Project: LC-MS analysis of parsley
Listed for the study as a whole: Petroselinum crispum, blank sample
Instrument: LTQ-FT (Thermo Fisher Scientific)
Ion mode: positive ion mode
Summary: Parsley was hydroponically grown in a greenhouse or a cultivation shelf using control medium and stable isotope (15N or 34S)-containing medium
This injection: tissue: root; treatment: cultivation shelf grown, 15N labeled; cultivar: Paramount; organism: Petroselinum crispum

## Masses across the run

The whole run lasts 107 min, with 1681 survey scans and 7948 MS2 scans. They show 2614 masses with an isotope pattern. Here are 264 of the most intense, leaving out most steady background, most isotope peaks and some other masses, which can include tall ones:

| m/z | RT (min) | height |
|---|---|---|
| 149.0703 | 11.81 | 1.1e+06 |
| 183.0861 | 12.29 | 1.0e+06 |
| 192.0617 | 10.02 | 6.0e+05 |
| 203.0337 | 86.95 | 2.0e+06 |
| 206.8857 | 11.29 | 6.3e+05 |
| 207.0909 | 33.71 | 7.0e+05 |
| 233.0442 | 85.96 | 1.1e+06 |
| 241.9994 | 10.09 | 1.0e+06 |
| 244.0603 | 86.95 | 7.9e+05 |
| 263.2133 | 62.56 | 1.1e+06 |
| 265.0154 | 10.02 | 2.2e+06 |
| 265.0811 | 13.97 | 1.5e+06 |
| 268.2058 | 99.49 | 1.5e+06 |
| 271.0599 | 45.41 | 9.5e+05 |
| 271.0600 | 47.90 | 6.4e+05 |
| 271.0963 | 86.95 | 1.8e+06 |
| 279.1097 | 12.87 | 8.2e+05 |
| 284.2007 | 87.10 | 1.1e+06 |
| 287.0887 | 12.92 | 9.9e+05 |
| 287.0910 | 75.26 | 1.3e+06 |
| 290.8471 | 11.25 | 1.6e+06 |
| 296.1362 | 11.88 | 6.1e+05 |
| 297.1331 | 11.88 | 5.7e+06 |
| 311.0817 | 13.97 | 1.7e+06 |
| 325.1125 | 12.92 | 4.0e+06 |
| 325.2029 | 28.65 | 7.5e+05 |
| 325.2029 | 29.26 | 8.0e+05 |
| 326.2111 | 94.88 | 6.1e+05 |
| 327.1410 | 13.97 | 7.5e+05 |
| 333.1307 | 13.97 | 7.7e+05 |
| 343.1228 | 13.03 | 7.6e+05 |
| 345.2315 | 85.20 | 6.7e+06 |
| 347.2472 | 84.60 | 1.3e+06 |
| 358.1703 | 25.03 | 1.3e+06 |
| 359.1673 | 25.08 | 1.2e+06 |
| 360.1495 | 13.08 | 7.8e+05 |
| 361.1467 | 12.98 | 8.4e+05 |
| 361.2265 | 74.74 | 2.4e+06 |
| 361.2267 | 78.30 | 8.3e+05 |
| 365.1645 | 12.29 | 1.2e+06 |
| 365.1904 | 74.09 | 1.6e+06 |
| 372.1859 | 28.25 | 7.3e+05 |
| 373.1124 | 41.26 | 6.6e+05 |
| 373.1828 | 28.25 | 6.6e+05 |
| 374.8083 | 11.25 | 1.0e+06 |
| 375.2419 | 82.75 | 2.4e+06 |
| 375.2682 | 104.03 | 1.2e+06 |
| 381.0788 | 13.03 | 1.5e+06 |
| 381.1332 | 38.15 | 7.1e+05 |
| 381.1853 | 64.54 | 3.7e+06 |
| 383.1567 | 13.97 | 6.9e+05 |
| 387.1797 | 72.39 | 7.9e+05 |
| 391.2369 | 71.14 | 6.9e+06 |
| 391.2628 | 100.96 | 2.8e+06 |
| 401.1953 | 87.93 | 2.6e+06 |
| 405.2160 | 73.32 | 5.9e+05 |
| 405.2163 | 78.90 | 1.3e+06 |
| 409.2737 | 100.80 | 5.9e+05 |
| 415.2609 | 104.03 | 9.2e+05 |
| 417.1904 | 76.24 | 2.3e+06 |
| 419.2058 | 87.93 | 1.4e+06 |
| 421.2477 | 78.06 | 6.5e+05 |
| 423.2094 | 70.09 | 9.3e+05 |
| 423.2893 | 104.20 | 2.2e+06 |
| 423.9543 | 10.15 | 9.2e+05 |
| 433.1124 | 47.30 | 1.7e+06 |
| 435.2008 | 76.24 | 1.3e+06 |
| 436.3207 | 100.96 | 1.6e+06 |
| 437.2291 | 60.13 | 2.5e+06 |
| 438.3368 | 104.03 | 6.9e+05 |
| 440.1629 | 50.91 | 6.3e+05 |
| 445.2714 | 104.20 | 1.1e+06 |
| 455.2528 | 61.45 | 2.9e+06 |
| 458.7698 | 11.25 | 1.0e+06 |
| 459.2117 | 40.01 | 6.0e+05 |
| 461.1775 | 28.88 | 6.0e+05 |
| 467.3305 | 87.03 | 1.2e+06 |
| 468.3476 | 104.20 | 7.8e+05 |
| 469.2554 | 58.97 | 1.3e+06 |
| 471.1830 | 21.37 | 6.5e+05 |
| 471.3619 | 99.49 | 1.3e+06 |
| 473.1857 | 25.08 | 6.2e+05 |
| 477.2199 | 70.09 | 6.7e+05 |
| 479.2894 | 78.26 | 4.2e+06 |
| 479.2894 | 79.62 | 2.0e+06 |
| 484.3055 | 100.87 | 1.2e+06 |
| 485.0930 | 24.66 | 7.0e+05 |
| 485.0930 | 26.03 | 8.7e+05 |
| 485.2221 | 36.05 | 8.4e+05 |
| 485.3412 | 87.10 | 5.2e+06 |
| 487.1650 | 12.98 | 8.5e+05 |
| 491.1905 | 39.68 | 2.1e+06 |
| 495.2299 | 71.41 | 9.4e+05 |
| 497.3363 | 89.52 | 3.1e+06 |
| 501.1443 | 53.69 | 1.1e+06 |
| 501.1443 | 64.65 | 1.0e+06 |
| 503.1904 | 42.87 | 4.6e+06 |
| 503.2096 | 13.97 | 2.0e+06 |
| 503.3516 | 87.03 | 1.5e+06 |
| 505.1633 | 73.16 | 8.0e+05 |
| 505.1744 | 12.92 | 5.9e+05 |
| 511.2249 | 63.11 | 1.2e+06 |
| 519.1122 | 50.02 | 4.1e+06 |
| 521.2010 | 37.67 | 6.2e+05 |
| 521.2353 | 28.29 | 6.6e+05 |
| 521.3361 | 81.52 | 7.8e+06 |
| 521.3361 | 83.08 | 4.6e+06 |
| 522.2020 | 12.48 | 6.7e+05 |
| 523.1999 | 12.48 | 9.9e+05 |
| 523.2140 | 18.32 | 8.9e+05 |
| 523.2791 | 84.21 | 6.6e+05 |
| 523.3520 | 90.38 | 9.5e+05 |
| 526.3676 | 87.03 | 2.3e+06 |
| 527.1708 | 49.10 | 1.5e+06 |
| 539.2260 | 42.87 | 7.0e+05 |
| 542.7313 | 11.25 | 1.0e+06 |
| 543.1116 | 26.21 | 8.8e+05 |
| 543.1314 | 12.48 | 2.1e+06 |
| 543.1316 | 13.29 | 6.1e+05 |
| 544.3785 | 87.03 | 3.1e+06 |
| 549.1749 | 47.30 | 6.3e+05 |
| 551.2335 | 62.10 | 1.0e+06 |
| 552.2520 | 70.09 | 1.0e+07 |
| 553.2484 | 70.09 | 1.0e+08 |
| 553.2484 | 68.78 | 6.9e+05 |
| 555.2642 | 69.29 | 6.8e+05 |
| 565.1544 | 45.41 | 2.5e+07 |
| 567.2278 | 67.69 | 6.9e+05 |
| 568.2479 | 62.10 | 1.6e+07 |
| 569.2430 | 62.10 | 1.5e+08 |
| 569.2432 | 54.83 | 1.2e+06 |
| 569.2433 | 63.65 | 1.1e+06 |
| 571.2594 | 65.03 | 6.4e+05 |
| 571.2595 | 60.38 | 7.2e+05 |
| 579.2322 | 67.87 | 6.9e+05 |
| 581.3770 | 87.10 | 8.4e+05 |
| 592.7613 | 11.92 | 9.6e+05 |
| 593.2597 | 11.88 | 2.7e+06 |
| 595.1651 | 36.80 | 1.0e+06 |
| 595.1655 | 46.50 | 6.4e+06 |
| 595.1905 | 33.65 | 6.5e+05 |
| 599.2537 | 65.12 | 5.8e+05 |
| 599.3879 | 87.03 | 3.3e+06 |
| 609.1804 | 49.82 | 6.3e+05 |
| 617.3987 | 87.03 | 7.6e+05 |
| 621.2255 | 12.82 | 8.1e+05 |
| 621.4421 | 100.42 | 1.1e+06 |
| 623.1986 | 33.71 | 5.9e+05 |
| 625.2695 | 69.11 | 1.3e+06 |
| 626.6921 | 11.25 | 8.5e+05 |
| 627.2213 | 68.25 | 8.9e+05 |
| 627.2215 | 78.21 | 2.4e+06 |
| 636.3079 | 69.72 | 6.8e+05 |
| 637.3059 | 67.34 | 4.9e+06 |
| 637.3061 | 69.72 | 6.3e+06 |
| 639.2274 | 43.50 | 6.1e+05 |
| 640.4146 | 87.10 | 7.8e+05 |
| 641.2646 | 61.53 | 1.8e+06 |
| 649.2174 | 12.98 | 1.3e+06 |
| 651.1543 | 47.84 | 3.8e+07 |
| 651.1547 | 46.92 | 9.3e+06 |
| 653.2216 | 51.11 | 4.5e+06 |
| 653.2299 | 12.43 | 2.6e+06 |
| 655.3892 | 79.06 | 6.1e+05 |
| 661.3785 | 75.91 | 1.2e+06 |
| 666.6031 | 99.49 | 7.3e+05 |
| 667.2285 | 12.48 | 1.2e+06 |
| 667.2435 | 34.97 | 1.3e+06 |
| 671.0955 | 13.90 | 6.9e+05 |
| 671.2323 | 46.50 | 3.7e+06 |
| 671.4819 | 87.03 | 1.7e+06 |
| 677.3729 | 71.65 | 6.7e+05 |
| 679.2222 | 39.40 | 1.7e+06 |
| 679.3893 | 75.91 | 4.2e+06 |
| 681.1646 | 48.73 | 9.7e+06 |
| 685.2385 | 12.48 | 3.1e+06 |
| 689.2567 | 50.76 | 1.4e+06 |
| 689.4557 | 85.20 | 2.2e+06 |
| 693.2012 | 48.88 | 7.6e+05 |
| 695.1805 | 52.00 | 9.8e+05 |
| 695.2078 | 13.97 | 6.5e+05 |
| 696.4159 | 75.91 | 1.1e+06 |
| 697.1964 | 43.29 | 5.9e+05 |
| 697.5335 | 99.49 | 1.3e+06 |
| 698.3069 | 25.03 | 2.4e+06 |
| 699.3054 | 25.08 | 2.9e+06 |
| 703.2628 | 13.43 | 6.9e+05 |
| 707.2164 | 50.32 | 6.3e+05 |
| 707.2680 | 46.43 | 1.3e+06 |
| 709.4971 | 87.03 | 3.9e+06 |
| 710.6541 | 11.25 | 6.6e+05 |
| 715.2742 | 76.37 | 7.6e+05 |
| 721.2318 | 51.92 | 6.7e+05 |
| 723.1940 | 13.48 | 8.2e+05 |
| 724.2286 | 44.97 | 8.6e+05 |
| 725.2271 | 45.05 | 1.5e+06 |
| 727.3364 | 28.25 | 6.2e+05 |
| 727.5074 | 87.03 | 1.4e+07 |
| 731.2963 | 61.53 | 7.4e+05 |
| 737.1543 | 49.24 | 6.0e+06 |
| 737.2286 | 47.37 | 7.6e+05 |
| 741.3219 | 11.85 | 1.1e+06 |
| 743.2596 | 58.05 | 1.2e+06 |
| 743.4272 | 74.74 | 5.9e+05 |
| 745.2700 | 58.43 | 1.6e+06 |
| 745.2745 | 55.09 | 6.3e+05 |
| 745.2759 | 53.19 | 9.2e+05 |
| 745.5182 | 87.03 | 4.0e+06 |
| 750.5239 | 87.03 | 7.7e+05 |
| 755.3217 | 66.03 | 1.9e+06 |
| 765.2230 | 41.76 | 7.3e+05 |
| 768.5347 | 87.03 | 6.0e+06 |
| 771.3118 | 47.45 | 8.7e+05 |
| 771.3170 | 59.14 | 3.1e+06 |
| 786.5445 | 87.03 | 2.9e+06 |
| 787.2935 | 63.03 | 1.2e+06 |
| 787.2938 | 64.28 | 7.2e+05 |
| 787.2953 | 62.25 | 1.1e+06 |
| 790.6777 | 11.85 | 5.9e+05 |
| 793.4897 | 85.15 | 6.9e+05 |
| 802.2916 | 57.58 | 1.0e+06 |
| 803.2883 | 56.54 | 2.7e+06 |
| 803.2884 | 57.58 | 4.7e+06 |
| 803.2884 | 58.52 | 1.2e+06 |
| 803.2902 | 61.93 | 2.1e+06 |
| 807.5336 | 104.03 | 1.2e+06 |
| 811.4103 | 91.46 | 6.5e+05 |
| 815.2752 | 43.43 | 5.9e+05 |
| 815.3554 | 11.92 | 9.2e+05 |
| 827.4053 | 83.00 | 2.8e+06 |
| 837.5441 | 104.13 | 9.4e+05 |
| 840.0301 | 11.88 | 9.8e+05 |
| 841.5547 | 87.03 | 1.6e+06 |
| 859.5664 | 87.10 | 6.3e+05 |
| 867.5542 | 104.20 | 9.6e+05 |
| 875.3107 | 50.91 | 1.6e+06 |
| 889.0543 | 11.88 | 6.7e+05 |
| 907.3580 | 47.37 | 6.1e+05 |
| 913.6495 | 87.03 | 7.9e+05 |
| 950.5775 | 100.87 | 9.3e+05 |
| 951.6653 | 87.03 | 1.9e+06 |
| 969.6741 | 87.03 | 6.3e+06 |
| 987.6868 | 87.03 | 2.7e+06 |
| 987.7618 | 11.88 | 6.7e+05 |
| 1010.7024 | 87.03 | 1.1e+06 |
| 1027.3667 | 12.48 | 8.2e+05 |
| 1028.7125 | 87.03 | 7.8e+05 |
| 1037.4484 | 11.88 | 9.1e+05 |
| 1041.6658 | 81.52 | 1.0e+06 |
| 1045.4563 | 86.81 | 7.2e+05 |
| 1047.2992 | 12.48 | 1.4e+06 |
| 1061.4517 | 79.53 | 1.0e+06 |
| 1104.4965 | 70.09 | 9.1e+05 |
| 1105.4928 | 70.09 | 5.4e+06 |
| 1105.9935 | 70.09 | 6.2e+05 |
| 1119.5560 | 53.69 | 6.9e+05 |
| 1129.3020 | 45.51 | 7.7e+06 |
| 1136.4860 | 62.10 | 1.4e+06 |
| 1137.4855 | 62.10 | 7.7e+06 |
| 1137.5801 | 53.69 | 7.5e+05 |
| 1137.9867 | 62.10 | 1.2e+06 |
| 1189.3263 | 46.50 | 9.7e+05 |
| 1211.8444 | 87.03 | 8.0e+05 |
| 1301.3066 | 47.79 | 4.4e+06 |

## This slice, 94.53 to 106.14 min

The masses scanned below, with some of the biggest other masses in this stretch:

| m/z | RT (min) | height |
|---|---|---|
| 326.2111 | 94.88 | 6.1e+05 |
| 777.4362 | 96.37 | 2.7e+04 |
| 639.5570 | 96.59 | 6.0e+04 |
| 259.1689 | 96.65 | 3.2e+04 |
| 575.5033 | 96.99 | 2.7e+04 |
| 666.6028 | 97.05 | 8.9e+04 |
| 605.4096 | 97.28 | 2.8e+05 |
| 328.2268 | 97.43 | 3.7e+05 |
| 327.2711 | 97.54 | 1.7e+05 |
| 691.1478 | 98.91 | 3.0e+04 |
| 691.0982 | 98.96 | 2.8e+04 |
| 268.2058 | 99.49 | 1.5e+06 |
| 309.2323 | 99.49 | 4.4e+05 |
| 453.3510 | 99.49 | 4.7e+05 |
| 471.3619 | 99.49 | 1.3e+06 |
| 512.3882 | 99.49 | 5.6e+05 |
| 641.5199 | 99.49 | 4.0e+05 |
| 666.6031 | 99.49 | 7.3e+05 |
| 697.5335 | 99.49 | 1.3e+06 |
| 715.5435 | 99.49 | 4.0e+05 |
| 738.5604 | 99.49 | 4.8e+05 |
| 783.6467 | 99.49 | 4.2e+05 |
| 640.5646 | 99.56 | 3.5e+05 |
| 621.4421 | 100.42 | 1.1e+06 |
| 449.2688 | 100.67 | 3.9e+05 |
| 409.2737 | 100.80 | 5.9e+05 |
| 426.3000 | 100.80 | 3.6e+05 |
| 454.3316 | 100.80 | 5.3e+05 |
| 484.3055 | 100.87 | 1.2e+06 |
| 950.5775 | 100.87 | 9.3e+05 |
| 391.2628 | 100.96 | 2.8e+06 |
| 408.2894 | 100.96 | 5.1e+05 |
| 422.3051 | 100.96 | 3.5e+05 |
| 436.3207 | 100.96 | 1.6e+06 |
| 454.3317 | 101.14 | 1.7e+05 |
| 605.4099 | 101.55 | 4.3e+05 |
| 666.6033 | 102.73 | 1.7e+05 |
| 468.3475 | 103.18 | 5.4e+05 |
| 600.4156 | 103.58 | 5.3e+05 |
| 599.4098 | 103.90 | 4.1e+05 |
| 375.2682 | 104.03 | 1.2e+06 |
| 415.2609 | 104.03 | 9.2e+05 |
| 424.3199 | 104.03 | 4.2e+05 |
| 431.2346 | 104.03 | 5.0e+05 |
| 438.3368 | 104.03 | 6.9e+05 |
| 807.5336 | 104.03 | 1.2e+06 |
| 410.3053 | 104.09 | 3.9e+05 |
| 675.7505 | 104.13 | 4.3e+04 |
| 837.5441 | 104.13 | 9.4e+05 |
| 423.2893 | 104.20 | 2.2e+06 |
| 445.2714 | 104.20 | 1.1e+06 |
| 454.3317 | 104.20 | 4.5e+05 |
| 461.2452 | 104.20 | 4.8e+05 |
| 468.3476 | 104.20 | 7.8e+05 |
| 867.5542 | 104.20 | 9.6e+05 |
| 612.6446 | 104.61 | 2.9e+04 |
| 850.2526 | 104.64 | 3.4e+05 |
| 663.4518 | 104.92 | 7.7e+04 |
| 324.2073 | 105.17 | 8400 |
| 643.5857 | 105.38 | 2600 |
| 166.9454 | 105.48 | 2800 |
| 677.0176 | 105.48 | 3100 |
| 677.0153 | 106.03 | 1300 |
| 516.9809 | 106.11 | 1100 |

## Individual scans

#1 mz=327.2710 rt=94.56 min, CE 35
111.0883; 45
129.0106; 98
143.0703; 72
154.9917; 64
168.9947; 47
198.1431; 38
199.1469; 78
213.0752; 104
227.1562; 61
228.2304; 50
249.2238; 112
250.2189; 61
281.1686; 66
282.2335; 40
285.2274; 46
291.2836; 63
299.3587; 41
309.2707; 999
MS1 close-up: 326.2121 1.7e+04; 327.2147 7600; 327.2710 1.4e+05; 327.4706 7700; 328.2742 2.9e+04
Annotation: Losses from the precursor: C6H6 to 249.2238.

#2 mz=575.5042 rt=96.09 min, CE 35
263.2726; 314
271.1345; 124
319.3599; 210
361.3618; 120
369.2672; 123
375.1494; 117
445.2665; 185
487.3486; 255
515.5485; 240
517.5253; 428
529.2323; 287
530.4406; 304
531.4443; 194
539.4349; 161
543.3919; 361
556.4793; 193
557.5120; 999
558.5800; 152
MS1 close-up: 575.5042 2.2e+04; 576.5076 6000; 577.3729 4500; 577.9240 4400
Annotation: Best ion formula, uncertain: C37H67O4+. A better scan would help confirm this. Some main peaks are unassigned, so the spectrum may be mixed.

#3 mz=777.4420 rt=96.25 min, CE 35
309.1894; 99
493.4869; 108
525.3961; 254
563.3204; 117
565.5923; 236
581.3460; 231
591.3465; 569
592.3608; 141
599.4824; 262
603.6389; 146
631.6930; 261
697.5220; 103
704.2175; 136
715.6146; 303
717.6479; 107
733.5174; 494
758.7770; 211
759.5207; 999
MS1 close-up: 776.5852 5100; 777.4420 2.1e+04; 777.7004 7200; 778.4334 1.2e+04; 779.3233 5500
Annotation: Best ion formula, uncertain: C42H65O13+. Some main peaks are unassigned, so the spectrum may be mixed.

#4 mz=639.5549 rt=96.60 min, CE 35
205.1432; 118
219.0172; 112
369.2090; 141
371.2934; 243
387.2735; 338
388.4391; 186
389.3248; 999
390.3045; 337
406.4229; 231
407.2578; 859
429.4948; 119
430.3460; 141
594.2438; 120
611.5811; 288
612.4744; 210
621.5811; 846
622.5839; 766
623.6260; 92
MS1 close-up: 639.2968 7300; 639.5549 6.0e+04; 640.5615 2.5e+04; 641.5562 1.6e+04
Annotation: Best ion formula, uncertain: C39H75O6+. Some main peaks are unassigned, so the spectrum may be mixed.

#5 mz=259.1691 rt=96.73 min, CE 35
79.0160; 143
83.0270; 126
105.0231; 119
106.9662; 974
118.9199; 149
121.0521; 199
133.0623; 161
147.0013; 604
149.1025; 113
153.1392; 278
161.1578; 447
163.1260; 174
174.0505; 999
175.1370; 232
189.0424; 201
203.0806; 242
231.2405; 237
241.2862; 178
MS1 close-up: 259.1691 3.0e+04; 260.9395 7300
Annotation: By mass alone: 153.1392 C9H17N2+.

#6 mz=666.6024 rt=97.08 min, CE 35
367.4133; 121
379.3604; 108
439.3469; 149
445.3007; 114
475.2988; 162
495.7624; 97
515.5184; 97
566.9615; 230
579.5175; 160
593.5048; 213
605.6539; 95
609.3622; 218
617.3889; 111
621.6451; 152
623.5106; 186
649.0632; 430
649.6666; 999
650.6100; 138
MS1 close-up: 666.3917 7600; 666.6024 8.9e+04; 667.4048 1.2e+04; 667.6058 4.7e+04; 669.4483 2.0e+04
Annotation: Best ion formula, uncertain: C41H80NO5+. Some main peaks are unassigned, so the spectrum may be mixed.

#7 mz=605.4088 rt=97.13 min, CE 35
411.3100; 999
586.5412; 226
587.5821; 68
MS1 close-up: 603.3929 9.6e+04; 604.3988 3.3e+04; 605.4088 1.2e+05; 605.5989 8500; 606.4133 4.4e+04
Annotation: Tentative formulas, best first: C32H61O8S+, score 0.21.

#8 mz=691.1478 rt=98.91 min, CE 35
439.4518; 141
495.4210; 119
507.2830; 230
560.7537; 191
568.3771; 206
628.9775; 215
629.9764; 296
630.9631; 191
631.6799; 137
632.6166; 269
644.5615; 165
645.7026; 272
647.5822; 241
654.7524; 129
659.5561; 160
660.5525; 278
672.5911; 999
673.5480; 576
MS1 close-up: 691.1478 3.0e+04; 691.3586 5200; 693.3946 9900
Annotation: Reads as inorganic or metal-containing ion.

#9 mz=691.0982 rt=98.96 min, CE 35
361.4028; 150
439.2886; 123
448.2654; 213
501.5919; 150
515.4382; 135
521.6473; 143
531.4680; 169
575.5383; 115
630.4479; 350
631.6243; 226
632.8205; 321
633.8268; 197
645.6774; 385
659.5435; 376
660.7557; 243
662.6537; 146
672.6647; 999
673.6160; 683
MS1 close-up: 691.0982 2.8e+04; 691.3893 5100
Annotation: Reads as inorganic or metal-containing ion.

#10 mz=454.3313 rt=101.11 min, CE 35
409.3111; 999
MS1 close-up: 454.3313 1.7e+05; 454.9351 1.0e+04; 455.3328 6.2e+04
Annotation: The ion is C29H44NO3+.
Annotated peaks:
- 409.3111 C28H41O2+ (CH3NO lost)

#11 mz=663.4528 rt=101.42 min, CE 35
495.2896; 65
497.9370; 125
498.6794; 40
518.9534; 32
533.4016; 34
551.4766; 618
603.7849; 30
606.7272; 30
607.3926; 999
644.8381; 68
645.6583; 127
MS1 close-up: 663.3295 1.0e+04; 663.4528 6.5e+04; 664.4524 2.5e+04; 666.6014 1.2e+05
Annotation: Best ion formula, uncertain: C42H64O4P+. Likely class: Organic phosphoric acids and derivatives.
Annotated peaks:
- 607.3926 C38H56O4P+ (C4H8 lost)

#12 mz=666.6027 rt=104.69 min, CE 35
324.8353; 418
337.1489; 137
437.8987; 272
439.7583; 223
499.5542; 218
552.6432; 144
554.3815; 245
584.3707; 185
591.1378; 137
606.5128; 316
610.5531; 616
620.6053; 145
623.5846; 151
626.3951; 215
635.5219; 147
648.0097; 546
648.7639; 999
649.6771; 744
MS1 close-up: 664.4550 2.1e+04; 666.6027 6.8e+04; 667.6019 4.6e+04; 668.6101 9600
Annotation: Reads as inorganic or metal-containing ion.

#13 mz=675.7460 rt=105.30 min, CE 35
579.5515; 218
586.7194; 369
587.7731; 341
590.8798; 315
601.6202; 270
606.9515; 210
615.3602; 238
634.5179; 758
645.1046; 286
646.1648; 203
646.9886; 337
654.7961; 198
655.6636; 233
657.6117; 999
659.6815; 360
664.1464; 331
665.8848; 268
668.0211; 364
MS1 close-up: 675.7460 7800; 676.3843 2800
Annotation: Reads as inorganic or metal-containing ion.

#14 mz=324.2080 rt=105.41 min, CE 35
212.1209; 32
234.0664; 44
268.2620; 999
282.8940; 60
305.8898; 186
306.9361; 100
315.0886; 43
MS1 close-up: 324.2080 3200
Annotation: Best ion formula, uncertain: C20H26N3O+. A better scan would help confirm this. Some main peaks are unassigned, so the spectrum may be mixed.

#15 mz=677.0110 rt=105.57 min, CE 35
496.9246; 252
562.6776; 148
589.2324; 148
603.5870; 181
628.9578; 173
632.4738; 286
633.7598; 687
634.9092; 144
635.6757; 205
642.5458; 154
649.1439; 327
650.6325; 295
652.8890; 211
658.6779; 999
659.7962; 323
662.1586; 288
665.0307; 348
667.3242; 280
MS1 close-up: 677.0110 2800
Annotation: Reads as inorganic or metal-containing ion.

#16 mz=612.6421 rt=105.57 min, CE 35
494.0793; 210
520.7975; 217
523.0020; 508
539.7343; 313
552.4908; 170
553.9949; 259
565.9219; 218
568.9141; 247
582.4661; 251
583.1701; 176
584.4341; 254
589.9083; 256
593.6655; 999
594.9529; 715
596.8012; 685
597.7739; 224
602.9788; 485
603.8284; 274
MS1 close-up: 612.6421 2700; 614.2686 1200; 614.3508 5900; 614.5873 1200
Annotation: Reads as inorganic or metal-containing ion.

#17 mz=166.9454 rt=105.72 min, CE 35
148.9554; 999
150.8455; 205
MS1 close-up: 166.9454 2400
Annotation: Reads as inorganic or metal-containing ion. A better scan would help confirm this.

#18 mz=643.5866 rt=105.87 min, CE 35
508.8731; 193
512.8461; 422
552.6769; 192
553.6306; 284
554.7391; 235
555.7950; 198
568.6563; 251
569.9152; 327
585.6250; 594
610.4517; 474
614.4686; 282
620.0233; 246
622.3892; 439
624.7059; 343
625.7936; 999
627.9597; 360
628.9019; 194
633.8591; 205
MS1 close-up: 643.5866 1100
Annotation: Reads as inorganic or metal-containing ion.

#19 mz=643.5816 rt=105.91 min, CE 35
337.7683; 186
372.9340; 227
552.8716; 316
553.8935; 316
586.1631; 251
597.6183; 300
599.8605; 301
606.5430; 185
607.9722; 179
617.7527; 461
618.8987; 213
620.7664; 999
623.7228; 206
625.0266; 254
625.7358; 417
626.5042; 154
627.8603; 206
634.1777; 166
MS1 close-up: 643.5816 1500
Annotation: Reads as inorganic or metal-containing ion.

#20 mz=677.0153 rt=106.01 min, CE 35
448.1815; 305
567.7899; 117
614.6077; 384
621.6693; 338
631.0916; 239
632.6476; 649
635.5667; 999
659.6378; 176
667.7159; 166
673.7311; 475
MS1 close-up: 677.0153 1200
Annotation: Reads as inorganic or metal-containing ion.

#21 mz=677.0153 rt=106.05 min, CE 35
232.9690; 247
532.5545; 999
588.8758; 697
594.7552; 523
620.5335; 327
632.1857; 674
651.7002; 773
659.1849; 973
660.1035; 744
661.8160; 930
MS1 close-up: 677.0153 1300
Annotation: Reads as inorganic or metal-containing ion.

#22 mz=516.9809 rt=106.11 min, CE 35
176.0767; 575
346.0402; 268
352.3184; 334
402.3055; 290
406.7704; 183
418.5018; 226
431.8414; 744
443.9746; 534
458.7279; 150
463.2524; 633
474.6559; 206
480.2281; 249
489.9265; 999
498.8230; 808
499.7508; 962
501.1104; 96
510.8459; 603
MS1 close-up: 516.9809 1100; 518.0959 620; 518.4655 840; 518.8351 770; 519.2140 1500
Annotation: Reads as inorganic or metal-containing ion.

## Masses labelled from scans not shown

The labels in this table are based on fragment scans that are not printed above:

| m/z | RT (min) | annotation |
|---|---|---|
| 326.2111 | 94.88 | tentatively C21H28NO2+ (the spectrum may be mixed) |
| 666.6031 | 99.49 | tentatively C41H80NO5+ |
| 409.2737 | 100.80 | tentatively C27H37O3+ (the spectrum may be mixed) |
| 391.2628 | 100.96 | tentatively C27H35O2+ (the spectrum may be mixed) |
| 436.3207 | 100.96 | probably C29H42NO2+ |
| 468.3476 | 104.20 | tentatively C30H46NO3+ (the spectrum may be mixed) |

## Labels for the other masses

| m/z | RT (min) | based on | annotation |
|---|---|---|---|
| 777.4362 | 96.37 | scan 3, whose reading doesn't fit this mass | not assigned |
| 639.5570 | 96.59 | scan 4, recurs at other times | tentatively C39H75O6+ (the spectrum may be mixed) (perhaps background, or a peak's tail) |
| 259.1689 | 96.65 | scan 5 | not assigned |
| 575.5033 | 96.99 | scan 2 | tentatively C37H67O4+ (the spectrum may be mixed) |
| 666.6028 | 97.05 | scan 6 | tentatively C41H80NO5+ (the spectrum may be mixed) |
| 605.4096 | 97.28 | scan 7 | not assigned |
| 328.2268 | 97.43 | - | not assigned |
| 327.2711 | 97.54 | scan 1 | not assigned |
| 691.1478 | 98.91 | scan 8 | probably an inorganic or metal-containing ion |
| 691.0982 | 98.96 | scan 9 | probably an inorganic or metal-containing ion |
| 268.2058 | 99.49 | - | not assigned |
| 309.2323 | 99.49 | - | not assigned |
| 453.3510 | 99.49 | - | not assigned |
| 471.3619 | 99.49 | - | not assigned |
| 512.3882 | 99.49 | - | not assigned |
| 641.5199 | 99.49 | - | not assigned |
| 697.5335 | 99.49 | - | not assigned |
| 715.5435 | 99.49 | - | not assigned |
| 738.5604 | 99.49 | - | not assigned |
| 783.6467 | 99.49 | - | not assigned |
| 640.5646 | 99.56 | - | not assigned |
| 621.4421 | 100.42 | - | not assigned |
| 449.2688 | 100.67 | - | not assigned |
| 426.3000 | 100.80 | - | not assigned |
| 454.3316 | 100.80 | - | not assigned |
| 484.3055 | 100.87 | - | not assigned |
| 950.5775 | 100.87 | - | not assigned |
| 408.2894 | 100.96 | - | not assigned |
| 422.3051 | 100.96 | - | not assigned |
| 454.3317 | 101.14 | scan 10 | C29H44NO3+ |
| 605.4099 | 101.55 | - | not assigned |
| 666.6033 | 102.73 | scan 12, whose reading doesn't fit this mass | not assigned |
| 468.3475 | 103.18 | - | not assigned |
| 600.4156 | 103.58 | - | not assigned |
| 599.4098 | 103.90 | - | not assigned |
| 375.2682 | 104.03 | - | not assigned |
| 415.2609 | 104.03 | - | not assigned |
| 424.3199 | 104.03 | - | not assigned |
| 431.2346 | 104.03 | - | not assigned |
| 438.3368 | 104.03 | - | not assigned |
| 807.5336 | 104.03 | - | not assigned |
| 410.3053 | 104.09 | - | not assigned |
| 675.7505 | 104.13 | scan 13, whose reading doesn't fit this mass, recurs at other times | not assigned (perhaps background, or a peak's tail) |
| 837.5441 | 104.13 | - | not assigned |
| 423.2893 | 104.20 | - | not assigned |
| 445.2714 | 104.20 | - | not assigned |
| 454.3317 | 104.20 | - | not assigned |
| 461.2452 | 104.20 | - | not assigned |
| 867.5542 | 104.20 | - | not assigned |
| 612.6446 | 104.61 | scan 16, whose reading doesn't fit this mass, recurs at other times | not assigned (perhaps background, or a peak's tail) |
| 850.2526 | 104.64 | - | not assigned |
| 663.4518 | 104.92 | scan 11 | tentatively C42H64O4P+ |
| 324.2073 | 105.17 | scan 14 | tentatively C20H26N3O+ (the spectrum may be mixed) |
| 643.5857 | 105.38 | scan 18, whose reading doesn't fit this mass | not assigned |
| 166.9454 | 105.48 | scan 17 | probably an inorganic or metal-containing ion |
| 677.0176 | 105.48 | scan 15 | probably an inorganic or metal-containing ion |
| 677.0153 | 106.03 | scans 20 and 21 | probably an inorganic or metal-containing ion |
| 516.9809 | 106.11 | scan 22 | probably an inorganic or metal-containing ion |